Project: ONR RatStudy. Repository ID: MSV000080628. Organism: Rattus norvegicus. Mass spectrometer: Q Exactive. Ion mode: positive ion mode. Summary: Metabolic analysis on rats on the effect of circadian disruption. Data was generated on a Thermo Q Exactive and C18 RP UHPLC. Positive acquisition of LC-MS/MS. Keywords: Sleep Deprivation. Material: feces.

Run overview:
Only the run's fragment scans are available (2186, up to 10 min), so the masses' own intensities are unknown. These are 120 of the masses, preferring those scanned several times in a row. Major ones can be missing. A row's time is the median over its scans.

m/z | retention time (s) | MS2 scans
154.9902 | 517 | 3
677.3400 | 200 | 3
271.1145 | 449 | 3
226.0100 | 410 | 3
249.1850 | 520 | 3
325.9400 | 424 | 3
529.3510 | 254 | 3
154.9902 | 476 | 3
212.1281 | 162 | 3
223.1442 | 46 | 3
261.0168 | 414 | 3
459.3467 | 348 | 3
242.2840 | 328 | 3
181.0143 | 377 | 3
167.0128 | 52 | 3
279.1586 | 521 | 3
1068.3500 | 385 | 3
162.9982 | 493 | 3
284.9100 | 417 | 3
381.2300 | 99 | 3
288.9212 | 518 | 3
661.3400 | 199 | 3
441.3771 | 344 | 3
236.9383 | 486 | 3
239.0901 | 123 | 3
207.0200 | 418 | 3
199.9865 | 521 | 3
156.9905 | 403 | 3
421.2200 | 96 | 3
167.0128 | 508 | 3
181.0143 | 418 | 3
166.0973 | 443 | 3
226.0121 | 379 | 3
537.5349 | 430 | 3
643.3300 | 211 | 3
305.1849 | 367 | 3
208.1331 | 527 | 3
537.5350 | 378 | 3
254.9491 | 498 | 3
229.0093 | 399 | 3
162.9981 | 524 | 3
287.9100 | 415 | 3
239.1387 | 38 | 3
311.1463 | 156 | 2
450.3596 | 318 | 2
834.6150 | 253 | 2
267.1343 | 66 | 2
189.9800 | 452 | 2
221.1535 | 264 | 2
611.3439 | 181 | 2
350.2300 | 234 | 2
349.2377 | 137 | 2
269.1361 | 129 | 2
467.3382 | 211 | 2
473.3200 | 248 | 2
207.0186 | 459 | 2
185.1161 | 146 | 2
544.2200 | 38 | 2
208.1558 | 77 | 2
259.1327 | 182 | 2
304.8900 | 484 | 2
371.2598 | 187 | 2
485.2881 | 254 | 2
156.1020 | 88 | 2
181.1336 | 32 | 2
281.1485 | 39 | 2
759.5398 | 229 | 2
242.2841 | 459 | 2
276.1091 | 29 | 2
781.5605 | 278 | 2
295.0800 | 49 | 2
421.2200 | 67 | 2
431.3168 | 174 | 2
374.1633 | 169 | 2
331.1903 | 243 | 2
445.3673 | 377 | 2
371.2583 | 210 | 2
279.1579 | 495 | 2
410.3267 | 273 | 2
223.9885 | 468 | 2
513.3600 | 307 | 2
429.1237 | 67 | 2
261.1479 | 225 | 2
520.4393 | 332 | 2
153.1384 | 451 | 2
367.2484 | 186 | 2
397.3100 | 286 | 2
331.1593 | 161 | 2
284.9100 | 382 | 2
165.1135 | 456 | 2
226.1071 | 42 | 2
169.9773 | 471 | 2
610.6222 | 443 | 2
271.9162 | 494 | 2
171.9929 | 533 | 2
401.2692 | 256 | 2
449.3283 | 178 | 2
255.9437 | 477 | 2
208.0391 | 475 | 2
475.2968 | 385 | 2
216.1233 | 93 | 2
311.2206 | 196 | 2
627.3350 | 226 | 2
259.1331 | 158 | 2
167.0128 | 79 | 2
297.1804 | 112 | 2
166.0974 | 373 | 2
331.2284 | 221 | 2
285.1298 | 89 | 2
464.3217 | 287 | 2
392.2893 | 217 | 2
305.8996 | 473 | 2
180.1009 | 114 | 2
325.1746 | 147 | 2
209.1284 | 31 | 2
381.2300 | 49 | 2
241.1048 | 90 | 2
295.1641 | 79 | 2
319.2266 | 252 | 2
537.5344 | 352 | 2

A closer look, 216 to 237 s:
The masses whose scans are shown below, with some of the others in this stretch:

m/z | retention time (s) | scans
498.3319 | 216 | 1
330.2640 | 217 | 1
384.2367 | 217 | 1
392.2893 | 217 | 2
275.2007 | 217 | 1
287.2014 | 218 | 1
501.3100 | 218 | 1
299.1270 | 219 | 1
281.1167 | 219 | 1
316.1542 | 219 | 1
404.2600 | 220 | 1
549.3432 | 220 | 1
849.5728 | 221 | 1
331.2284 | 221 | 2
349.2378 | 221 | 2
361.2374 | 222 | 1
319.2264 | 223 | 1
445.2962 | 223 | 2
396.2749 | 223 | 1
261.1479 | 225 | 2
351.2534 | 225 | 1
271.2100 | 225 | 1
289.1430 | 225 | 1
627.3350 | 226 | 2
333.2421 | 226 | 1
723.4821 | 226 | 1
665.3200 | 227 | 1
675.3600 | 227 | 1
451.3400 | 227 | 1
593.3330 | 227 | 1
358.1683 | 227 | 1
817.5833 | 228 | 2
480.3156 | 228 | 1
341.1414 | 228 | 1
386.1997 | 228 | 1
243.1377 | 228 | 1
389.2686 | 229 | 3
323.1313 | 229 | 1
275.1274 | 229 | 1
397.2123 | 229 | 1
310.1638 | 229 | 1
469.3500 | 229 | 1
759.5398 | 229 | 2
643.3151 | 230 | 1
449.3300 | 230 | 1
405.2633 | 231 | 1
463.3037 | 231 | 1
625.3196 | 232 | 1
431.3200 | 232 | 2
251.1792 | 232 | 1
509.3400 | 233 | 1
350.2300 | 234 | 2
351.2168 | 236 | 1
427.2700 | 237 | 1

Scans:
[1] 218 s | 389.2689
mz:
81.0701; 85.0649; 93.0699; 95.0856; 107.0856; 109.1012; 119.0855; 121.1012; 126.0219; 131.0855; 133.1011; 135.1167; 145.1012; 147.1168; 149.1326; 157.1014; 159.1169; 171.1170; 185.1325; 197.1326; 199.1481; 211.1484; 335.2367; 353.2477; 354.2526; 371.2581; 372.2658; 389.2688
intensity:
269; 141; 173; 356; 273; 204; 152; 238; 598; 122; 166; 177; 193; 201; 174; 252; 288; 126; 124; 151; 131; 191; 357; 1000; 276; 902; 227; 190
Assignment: C24H37O4+; most likely C24H40O6 as [M+H-2H2O]+. No structure assigned. Likely class: Steroids and steroid derivatives.
Possible structures (probability):
  3beta,7alpha,12alpha-Trihydroxychol-5-en-24-oic Acid, CC(CCC(=O)O)C1CCC2C3C(O)C=C4CC(O)CCC4(C)C3CC(O)C12C as [M+H-H2O]+ 0.11
  CC(CCC(=O)O)C1CCC2C3C(O)C(O)C4CC(O)CCC4(C)C3CC(O)C12C as [M+H-2H2O]+ 0.05
  CC(CCC(=O)O)C1CCC2C3C(=O)C(O)C4CC(O)CCC4(C)C3CCC12C as [M+H-H2O]+ 0.04
  other 0.80
Peak formulas, by exact mass:
  m/z 81.0701 C6H9+
  m/z 85.0649 C5H9O+
  m/z 93.0699 C7H9+
  m/z 95.0856 C7H11+
  m/z 107.0856 C8H11+
  m/z 109.1012 C8H13+
  m/z 119.0855 C9H11+
  m/z 131.0855 C10H11+
  m/z 135.1167 C10H15+
  m/z 145.1012 C11H13+
  m/z 147.1168 C11H15+
  m/z 149.1326 C11H17+
  m/z 157.1014 C12H13+
  m/z 159.1169 C12H15+
  m/z 171.1170 C13H15+
  m/z 185.1325 C14H17+
  m/z 197.1326 C15H17+
  m/z 199.1481 C15H19+
  m/z 211.1484 C16H19+
  m/z 335.2367 C24H31O+
  m/z 353.2477 C24H33O2+
  m/z 371.2581 C24H35O3+
  m/z 372.2658 C24H36O3+•
  m/z 389.2688 C24H37O4+ (precursor)

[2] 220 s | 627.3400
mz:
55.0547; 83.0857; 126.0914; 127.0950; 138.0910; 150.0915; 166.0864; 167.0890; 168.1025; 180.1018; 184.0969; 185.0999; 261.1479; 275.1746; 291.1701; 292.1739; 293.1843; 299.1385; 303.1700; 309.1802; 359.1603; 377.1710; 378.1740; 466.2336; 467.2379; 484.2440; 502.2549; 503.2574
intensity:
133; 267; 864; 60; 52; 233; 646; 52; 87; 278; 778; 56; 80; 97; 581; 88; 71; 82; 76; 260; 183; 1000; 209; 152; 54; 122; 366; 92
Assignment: C33H47N4O8+; most likely C33H46N4O8 as [M+H]+. No structure assigned. Likely class: Tetrapyrroles and derivatives.
Peak formulas, by exact mass:
  m/z 55.0547 C4H7+
  m/z 83.0857 C6H11+
  m/z 126.0914 C7H12NO+
  m/z 138.0910 C8H12NO+
  m/z 150.0915 C9H12NO+
  m/z 166.0864 C9H12NO2+
  m/z 168.1025 C9H14NO2+
  m/z 180.1018 C10H14NO2+
  m/z 184.0969 C9H14NO3+
  m/z 261.1479 C16H21O3+
  m/z 275.1746 C16H23N2O2+
  m/z 291.1701 C16H23N2O3+
  m/z 293.1843 C16H25N2O3+
  m/z 299.1385 C17H19N2O3+
  m/z 303.1700 C17H23N2O3+
  m/z 309.1802 C16H25N2O4+
  m/z 359.1603 C19H23N2O5+
  m/z 377.1710 C19H25N2O6+
  m/z 466.2336 C26H32N3O5+
  m/z 484.2440 C26H34N3O6+
  m/z 502.2549 C26H36N3O7+

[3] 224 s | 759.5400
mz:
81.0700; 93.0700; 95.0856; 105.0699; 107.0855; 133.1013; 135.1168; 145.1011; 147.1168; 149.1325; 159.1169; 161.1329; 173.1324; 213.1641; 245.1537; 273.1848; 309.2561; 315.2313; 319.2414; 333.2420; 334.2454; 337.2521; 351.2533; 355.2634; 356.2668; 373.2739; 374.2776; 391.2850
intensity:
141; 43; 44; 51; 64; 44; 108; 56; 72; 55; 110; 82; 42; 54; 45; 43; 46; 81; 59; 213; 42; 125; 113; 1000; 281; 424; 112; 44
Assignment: Small ions: 161.1329 C12H17+, 159.1169 C12H15+, 149.1325 C11H17+, 147.1168 C11H15+, 145.1011 C11H13+, 135.1168 C10H15+, 107.0855 C8H11+, 105.0699 C8H9+, 81.0700 C6H9+.

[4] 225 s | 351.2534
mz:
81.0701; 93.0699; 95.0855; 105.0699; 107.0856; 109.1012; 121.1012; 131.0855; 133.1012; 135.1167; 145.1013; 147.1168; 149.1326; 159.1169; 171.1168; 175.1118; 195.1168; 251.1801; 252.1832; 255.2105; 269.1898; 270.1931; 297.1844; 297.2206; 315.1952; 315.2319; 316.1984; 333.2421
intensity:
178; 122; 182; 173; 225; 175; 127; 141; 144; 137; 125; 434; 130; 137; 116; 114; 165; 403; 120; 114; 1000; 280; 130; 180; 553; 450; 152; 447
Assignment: C21H35O4+; most likely C21H34O4 as [M+H]+. No structure assigned.
Possible structures for C21H34O4 [M+H]+ (probability):
  Tetrahydrocorticosterone, CC12CC(O)C3C(CCC4CC(O)CCC43C)C1CCC2C(=O)CO 0.22
  Pregnanetriolone, CC(O)C1(O)CCC2C3CCC4CC(O)CCC4(C)C3C(=O)CC21C 0.11
  other 0.67
Peak formulas, by exact mass:
  m/z 81.0701 C6H9+
  m/z 93.0699 C7H9+
  m/z 95.0855 C7H11+
  m/z 105.0699 C8H9+
  m/z 107.0856 C8H11+
  m/z 109.1012 C8H13+
  m/z 131.0855 C10H11+
  m/z 135.1167 C10H15+
  m/z 145.1013 C11H13+
  m/z 147.1168 C11H15+
  m/z 149.1326 C11H17+
  m/z 159.1169 C12H15+
  m/z 171.1168 C13H15+
  m/z 175.1118 C12H15O+
  m/z 251.1801 C19H23+
  m/z 255.2105 C19H27+
  m/z 269.1898 C19H25O+
  m/z 297.2206 C21H29O+
  m/z 315.2319 C21H31O2+
  m/z 333.2421 C21H33O3+

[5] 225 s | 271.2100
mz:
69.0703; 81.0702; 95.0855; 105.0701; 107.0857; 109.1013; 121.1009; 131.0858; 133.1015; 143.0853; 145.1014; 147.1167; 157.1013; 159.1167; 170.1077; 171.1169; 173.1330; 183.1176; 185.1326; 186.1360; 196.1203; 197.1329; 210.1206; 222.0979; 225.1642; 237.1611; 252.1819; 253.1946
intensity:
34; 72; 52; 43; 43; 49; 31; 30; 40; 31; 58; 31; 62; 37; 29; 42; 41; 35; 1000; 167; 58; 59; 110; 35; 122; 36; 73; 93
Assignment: Small ions: 95.0855 C7H11+, 81.0702 C6H9+.

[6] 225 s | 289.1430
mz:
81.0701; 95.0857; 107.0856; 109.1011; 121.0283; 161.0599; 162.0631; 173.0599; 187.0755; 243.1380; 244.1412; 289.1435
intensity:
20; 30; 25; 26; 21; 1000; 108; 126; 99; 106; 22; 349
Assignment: Tentatively CC1(C(=O)O)CCCC2(C)c3ccc(O)cc3C(=O)CC12 (C17H20O4, [M+H]+). Likely class: Prenol lipids.
Possible structures for C17H20O4 [M+H]+ (probability):
  CC1(C(=O)O)CCCC2(C)c3ccc(O)cc3C(=O)CC12 0.65
  CC1(C(=O)O)CCCC2(C)c3cc(O)ccc3C(=O)CC12 (in silico) 0.03
  other 0.32
Peak formulas, by exact mass:
  m/z 161.0599 C10H9O2+
  m/z 173.0599 C11H9O2+
  m/z 187.0755 C12H11O2+
  m/z 243.1380 C16H19O2+
  m/z 289.1435 C17H21O4+ (precursor)

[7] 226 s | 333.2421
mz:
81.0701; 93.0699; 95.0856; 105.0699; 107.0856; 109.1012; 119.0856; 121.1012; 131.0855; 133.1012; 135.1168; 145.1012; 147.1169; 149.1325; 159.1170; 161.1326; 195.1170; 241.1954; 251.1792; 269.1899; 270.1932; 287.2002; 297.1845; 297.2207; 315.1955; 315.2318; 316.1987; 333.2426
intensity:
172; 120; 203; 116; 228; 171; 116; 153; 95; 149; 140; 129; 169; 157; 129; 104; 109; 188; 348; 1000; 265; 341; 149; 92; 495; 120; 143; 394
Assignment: Appears at about the same time as scan 4, and together they fit one molecule, C21H34O4, as [M+H]+ there and [M+H-H2O]+ here. That would make the ion C21H33O3+.
Possible structures for C21H32O3 [M+H]+ (probability):
  Alfaxalone, CC(=O)C1CCC2C3CCC4CC(O)CCC4(C)C3C(=O)CC12C 0.14
  5beta-dihydrodeoxycorticosterone, CC12CCC(=O)CC1CCC1C2CCC2(C)C(C(=O)CO)CCC12 0.10
  CC(O)C1CCC2C3C(=O)C=C4CC(O)CCC4(C)C3CCC12C 0.07
  oxymetholone, CC12CC(=CO)C(=O)CC1CCC1C2CCC2(C)C1CCC2(C)O 0.05
  other 0.64
Peak formulas, by exact mass:
  m/z 81.0701 C6H9+
  m/z 93.0699 C7H9+
  m/z 95.0856 C7H11+
  m/z 105.0699 C8H9+
  m/z 107.0856 C8H11+
  m/z 109.1012 C8H13+
  m/z 119.0856 C9H11+
  m/z 131.0855 C10H11+
  m/z 135.1168 C10H15+
  m/z 145.1012 C11H13+
  m/z 147.1169 C11H15+
  m/z 149.1325 C11H17+
  m/z 159.1170 C12H15+
  m/z 161.1326 C12H17+
  m/z 241.1954 C18H25+
  m/z 251.1792 C19H23+
  m/z 269.1899 C19H25O+
  m/z 287.2002 C19H27O2+
  m/z 297.2207 C21H29O+
  m/z 315.2318 C21H31O2+
  m/z 333.2426 C21H33O3+ (precursor)

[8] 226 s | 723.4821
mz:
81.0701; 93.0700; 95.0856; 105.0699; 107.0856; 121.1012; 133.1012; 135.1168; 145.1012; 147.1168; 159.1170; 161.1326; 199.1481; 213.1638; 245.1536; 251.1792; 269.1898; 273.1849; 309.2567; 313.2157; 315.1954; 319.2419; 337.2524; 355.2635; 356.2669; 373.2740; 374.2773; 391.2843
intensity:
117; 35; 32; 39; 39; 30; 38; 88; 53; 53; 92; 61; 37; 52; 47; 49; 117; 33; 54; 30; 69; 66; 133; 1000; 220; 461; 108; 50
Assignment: Best ion formula, uncertain: C42H68NaO8+. Another ion of the same compound would help confirm this.
Peak formulas, by exact mass:
  m/z 81.0701 C6H9+
  m/z 135.1168 C10H15+
  m/z 145.1012 C11H13+
  m/z 147.1168 C11H15+
  m/z 159.1170 C12H15+
  m/z 161.1326 C12H17+
  m/z 213.1638 C16H21+
  m/z 245.1536 C16H21O2+
  m/z 251.1792 C19H23+
  m/z 269.1898 C19H25O+
  m/z 355.2635 C24H35O2+

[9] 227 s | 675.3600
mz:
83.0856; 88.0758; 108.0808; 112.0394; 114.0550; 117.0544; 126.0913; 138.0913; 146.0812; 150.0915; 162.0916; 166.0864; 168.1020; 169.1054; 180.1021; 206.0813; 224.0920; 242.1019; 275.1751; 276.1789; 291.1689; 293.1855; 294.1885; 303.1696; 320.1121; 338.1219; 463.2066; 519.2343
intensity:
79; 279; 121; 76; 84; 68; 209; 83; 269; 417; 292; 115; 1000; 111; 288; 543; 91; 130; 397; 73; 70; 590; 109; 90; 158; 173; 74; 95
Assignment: Small ions: 146.0812 C6H12NO3+, 117.0544 C5H9O3+, 114.0550 C5H8NO2+, 112.0394 C5H6NO2+, 108.0808 C7H10N+, 88.0758 C4H10NO+, 83.0856 C6H11+.

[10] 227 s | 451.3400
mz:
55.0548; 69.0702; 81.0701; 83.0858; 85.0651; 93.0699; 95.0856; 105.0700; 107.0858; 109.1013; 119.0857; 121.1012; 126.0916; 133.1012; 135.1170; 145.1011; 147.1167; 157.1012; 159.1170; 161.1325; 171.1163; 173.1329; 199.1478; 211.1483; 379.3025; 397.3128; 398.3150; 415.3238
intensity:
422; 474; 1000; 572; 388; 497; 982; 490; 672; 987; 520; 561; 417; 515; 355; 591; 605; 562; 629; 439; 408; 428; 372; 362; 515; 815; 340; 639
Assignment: C27H47O5+; most likely C27H46O5 as [M+H]+. No structure assigned. Likely class: Steroids and steroid derivatives.
Peak formulas, by exact mass:
  m/z 55.0548 C4H7+
  m/z 69.0702 C5H9+
  m/z 81.0701 C6H9+
  m/z 83.0858 C6H11+
  m/z 85.0651 C5H9O+
  m/z 93.0699 C7H9+
  m/z 95.0856 C7H11+
  m/z 105.0700 C8H9+
  m/z 107.0858 C8H11+
  m/z 109.1013 C8H13+
  m/z 119.0857 C9H11+
  m/z 135.1170 C10H15+
  m/z 145.1011 C11H13+
  m/z 147.1167 C11H15+
  m/z 157.1012 C12H13+
  m/z 159.1170 C12H15+
  m/z 161.1325 C12H17+
  m/z 171.1163 C13H15+
  m/z 173.1329 C13H17+
  m/z 199.1478 C15H19+
  m/z 211.1483 C16H19+
  m/z 397.3128 C27H41O2+
  m/z 415.3238 C27H43O3+

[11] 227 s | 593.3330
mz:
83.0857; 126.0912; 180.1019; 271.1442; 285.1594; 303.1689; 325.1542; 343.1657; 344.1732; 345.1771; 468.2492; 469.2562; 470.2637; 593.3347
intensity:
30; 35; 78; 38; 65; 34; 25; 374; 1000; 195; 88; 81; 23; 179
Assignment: C33H45N4O6+; most likely C33H44N4O6 as [M+H]+. No structure assigned. Likely class: Tetrapyrroles and derivatives.
Possible structures for C33H44N4O6 [M+H]+ (probability):
  CCC1=C(C)C(Cc2[nH]c(C=C3N=C(CC4NC(=O)C(C)C4CC)C(C)=C3CCC(=O)O)c(CCC(=O)O)c2C)NC1=O (in silico) 0.16
  other 0.84
Peak formulas, by exact mass:
  m/z 180.1019 C10H14NO2+
  m/z 285.1594 C17H21N2O2+
  m/z 343.1657 C19H23N2O4+
  m/z 344.1732 C19H24N2O4+•
  m/z 468.2492 C26H34N3O5+
  m/z 469.2562 C28H37O6+
  m/z 593.3347 C33H45N4O6+ (precursor)

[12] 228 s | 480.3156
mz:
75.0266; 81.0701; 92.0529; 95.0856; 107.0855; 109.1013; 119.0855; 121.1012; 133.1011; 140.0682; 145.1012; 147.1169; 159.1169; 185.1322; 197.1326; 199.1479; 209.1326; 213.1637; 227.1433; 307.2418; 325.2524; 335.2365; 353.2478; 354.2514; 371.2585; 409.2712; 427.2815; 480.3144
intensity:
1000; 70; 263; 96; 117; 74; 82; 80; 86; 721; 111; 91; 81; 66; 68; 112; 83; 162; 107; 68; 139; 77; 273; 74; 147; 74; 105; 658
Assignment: Best ion formula, uncertain: C27H46NO4S+.
Possible structures for C27H45NO4S [M+H]+ (probability):
  CSCCNC(=O)CCC(C)C1CCC2C3C(O)CC4CC(O)CCC4(C)C3CC(=O)C12C (in silico) 0.17
  other 0.83
Peak formulas, by exact mass:
  m/z 75.0266 C3H7S+
  m/z 81.0701 C6H9+
  m/z 92.0529 C3H10NS+
  m/z 95.0856 C7H11+
  m/z 107.0855 C8H11+
  m/z 109.1013 C8H13+
  m/z 119.0855 C9H11+
  m/z 145.1012 C11H13+
  m/z 147.1169 C11H15+
  m/z 159.1169 C12H15+
  m/z 185.1322 C14H17+
  m/z 197.1326 C15H17+
  m/z 199.1479 C15H19+
  m/z 209.1326 C16H17+
  m/z 213.1637 C16H21+
  m/z 227.1433 C16H19O+
  m/z 325.2524 C23H33O+
  m/z 335.2365 C24H31O+
  m/z 353.2478 C24H33O2+
  m/z 371.2585 C24H35O3+
  m/z 480.3144 C27H46NO4S+ (precursor)

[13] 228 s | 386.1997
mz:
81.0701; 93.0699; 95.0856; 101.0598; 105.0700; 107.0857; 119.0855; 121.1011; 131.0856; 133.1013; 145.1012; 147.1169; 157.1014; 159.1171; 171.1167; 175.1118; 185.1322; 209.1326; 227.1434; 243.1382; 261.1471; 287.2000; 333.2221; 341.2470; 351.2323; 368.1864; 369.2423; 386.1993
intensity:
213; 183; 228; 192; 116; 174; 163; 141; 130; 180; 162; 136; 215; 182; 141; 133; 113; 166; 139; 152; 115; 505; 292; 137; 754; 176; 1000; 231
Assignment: Small ions: 171.1167 C13H15+, 159.1171 C12H15+, 157.1014 C12H13+, 147.1169 C11H15+, 145.1012 C11H13+, 131.0856 C10H11+, 119.0855 C9H11+, 107.0857 C8H11+, 105.0700 C8H9+, 95.0856 C7H11+, 93.0699 C7H9+, 81.0701 C6H9+.

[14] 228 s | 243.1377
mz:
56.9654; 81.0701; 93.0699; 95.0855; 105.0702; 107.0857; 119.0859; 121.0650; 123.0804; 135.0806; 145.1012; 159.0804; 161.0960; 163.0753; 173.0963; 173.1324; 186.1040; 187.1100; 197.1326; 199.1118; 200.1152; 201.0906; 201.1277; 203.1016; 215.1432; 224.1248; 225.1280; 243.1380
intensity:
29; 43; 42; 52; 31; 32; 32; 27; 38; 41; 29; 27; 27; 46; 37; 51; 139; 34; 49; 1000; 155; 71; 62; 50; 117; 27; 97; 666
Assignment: Ion formula C16H19O2+; adduct and structure open.
Peak formulas, by exact mass:
  m/z 81.0701 C6H9+
  m/z 93.0699 C7H9+
  m/z 95.0855 C7H11+
  m/z 135.0806 C9H11O+
  m/z 163.0753 C10H11O2+
  m/z 173.1324 C13H17+
  m/z 186.1040 C13H14O+•
  m/z 197.1326 C15H17+
  m/z 199.1118 C14H15O+
  m/z 201.0906 C13H13O2+
  m/z 201.1277 C14H17O+
  m/z 215.1432 C15H19O+
  m/z 225.1280 C16H17O+
  m/z 243.1380 C16H19O2+ (precursor)

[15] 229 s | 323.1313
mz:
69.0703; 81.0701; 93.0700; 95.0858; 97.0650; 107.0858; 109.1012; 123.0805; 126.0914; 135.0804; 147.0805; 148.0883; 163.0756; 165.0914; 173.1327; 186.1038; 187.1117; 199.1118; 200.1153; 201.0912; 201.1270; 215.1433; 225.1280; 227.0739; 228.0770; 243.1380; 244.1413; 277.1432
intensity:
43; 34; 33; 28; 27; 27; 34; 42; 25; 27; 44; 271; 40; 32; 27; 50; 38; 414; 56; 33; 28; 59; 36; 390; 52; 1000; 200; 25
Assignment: Ranked ion formulas (unconfirmed): C17H23O4S+ 0.57. Top candidate: [M+H]+ of C17H22O4S. If C17H23O4S+: assigned ions: 243.1380 C16H19O2+, 227.0739 C11H15O3S+, 215.1433 C15H19O+, 199.1118 C14H15O+, 163.0756 C10H11O2+, 147.0805 C10H11O+, 123.0805 C8H11O+, 69.0703 C5H9+.

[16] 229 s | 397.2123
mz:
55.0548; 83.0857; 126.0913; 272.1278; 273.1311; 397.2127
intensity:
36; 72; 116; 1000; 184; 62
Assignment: Best ion formula, uncertain: C23H29N2O4+.
Peak formulas, by exact mass:
  m/z 83.0857 C6H11+
  m/z 126.0913 C7H12NO+
  m/z 272.1278 C16H18NO3+
  m/z 397.2127 C23H29N2O4+ (precursor)

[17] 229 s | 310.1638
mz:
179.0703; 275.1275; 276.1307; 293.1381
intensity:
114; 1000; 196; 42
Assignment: Best ion formula, uncertain: C16H24NO5+.
Peak formulas, by exact mass:
  m/z 179.0703 C10H11O3+
  m/z 275.1275 C16H19O4+
  m/z 293.1381 C16H21O5+

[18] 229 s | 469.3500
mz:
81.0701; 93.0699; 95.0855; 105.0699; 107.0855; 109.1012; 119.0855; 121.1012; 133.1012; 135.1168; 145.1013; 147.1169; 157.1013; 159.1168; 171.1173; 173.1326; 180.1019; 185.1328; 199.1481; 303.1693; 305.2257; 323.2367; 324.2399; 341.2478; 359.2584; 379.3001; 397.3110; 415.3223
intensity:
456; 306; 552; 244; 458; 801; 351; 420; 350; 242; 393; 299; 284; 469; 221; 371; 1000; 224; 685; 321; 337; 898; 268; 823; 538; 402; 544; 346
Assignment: C27H49O6+; most likely C27H48O6 as [M+H]+. No structure assigned. A better scan would help confirm this.
Peak formulas, by exact mass:
  m/z 81.0701 C6H9+
  m/z 93.0699 C7H9+
  m/z 95.0855 C7H11+
  m/z 105.0699 C8H9+
  m/z 107.0855 C8H11+
  m/z 109.1012 C8H13+
  m/z 119.0855 C9H11+
  m/z 135.1168 C10H15+
  m/z 145.1013 C11H13+
  m/z 147.1169 C11H15+
  m/z 157.1013 C12H13+
  m/z 159.1168 C12H15+
  m/z 171.1173 C13H15+
  m/z 173.1326 C13H17+
  m/z 185.1328 C14H17+
  m/z 199.1481 C15H19+
  m/z 379.3001 C27H39O+
  m/z 397.3110 C27H41O2+
  m/z 415.3223 C27H43O3+

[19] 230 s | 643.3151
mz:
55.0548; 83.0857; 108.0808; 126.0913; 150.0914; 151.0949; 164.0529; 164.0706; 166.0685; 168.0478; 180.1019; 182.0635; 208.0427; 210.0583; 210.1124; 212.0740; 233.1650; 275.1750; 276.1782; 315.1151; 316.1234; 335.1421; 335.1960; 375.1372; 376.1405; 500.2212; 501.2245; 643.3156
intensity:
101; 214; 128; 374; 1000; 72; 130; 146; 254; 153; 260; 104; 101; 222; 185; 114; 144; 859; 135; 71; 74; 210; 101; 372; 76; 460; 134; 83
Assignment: C33H47N4O7S+; most likely C33H46N4O7S as [M+H]+. No structure assigned.
Peak formulas, by exact mass:
  m/z 55.0548 C4H7+
  m/z 83.0857 C6H11+
  m/z 108.0808 C7H10N+
  m/z 126.0913 C7H12NO+
  m/z 150.0914 C9H12NO+
  m/z 164.0529 C9H10NS+
  m/z 164.0706 C9H10NO2+
  m/z 166.0685 C9H12NS+
  m/z 168.0478 C8H10NOS+
  m/z 180.1019 C10H14NO2+
  m/z 182.0635 C9H12NOS+
  m/z 208.0427 C10H10NO2S+
  m/z 210.0583 C10H12NO2S+
  m/z 210.1124 C11H16NO3+
  m/z 212.0740 C10H14NO2S+
  m/z 233.1650 C14H21N2O+
  m/z 275.1750 C16H23N2O2+
  m/z 335.1960 C18H27N2O4+
  m/z 375.1372 C19H23N2O4S+
  m/z 500.2212 C26H34N3O5S+
  m/z 643.3156 C33H47N4O7S+ (precursor)

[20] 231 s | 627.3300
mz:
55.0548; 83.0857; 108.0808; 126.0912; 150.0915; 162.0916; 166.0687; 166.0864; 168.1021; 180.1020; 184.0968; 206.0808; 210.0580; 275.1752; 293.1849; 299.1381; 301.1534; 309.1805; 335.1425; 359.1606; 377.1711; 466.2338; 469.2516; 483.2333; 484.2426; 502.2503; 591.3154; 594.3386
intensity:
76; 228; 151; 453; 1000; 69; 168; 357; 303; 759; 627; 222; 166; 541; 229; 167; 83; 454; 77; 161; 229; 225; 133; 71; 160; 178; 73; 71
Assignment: Small ions: 108.0808 C7H10N+, 83.0857 C6H11+, 55.0548 C4H7+.

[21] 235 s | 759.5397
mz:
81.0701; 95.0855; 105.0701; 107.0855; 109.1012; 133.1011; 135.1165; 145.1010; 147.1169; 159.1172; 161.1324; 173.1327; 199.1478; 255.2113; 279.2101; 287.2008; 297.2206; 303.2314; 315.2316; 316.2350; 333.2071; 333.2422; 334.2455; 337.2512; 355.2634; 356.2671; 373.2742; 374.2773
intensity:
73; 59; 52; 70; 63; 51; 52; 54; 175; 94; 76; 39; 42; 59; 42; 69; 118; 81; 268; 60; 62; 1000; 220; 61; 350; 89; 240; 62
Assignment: Small ions: 161.1324 C12H17+, 159.1172 C12H15+, 147.1169 C11H15+, 145.1010 C11H13+, 135.1165 C10H15+, 109.1012 C8H13+, 107.0855 C8H11+, 105.0701 C8H9+, 95.0855 C7H11+, 81.0701 C6H9+.

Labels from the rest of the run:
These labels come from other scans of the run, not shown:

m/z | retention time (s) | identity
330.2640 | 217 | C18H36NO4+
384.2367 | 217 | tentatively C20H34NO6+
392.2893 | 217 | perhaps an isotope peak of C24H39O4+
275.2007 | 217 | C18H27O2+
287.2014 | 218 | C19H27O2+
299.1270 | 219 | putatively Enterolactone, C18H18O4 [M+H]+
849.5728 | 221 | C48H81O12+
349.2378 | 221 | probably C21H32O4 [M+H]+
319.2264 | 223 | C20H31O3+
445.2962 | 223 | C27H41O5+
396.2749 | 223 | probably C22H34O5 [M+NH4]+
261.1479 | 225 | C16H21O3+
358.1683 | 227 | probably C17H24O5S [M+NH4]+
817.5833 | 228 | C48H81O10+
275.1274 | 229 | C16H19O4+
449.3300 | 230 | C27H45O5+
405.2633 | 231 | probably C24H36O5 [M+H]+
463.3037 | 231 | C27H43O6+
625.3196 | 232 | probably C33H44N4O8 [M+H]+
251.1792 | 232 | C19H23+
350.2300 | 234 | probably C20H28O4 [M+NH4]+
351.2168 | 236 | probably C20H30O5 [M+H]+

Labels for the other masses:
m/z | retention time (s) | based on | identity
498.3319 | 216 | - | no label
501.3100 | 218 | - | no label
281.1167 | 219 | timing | probably [M+H-H2O]+ of the molecule that gives 299.1270 (putatively Enterolactone)
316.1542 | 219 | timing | probably [M+NH4]+ of the molecule that gives 299.1270 (putatively Enterolactone)
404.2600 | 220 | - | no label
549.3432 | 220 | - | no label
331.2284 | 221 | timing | probably [M+H-H2O]+ of the molecule that gives 349.2378 (C21H32O4)
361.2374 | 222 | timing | probably [M+H-H2O]+ of the molecule that gives 396.2749 (C22H34O5)
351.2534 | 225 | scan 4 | probably C21H34O4 [M+H]+
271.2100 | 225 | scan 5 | no label
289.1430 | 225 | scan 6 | tentatively CC1(C(=O)O)CCCC2(C)c3ccc(O)cc3C(=O)CC12, C17H20O4 [M+H]+
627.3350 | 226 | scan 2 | probably C33H46N4O8 [M+H]+
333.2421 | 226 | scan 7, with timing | probably [M+H-H2O]+ of the molecule that gives 351.2534 (C21H34O4)
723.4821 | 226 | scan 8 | tentatively C42H68NaO8+
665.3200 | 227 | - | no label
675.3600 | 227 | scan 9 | no label
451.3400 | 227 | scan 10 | probably C27H46O5 [M+H]+
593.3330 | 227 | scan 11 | probably C33H44N4O6 [M+H]+
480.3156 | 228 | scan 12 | tentatively C27H46NO4S+
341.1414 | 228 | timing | probably [M+H]+ of the molecule that gives 358.1683 (C17H24O5S)
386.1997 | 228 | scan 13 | no label
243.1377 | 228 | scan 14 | C16H19O2+
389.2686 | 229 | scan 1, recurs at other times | probably C24H40O6 [M+H-2H2O]+ (perhaps background, or a peak's tail)
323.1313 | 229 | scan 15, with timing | probably [M+H-H2O]+ of the molecule that gives 358.1683 (C17H24O5S)
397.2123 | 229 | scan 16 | tentatively C23H29N2O4+
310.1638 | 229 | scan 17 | tentatively C16H24NO5+
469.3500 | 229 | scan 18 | probably C27H48O6 [M+H]+
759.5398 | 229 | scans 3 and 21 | no label
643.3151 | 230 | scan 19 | probably C33H46N4O7S [M+H]+
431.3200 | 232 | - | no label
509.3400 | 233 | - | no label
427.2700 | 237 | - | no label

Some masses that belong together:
- At 219 s, 3 masses probably come from one molecule, putatively Enterolactone (C18H18O4): 299.1270 [M+H]+, 316.1542 [M+NH4]+ and 281.1167 [M+H-H2O]+.
- At 221 s, 2 masses probably come from one molecule, C21H32O4: 349.2378 [M+H]+ and 331.2284 [M+H-H2O]+.
- At 223 s, 2 masses probably come from one molecule, C22H34O5: 396.2749 [M+NH4]+ and 361.2374 [M+H-H2O]+.
- At 225 s, 2 masses probably come from one molecule, C21H34O4: 351.2534 [M+H]+ and 333.2421 [M+H-H2O]+.
- At 227 s, 3 masses probably come from one molecule, C17H24O5S: 358.1683 [M+NH4]+, 341.1414 [M+H]+ and 323.1313 [M+H-H2O]+.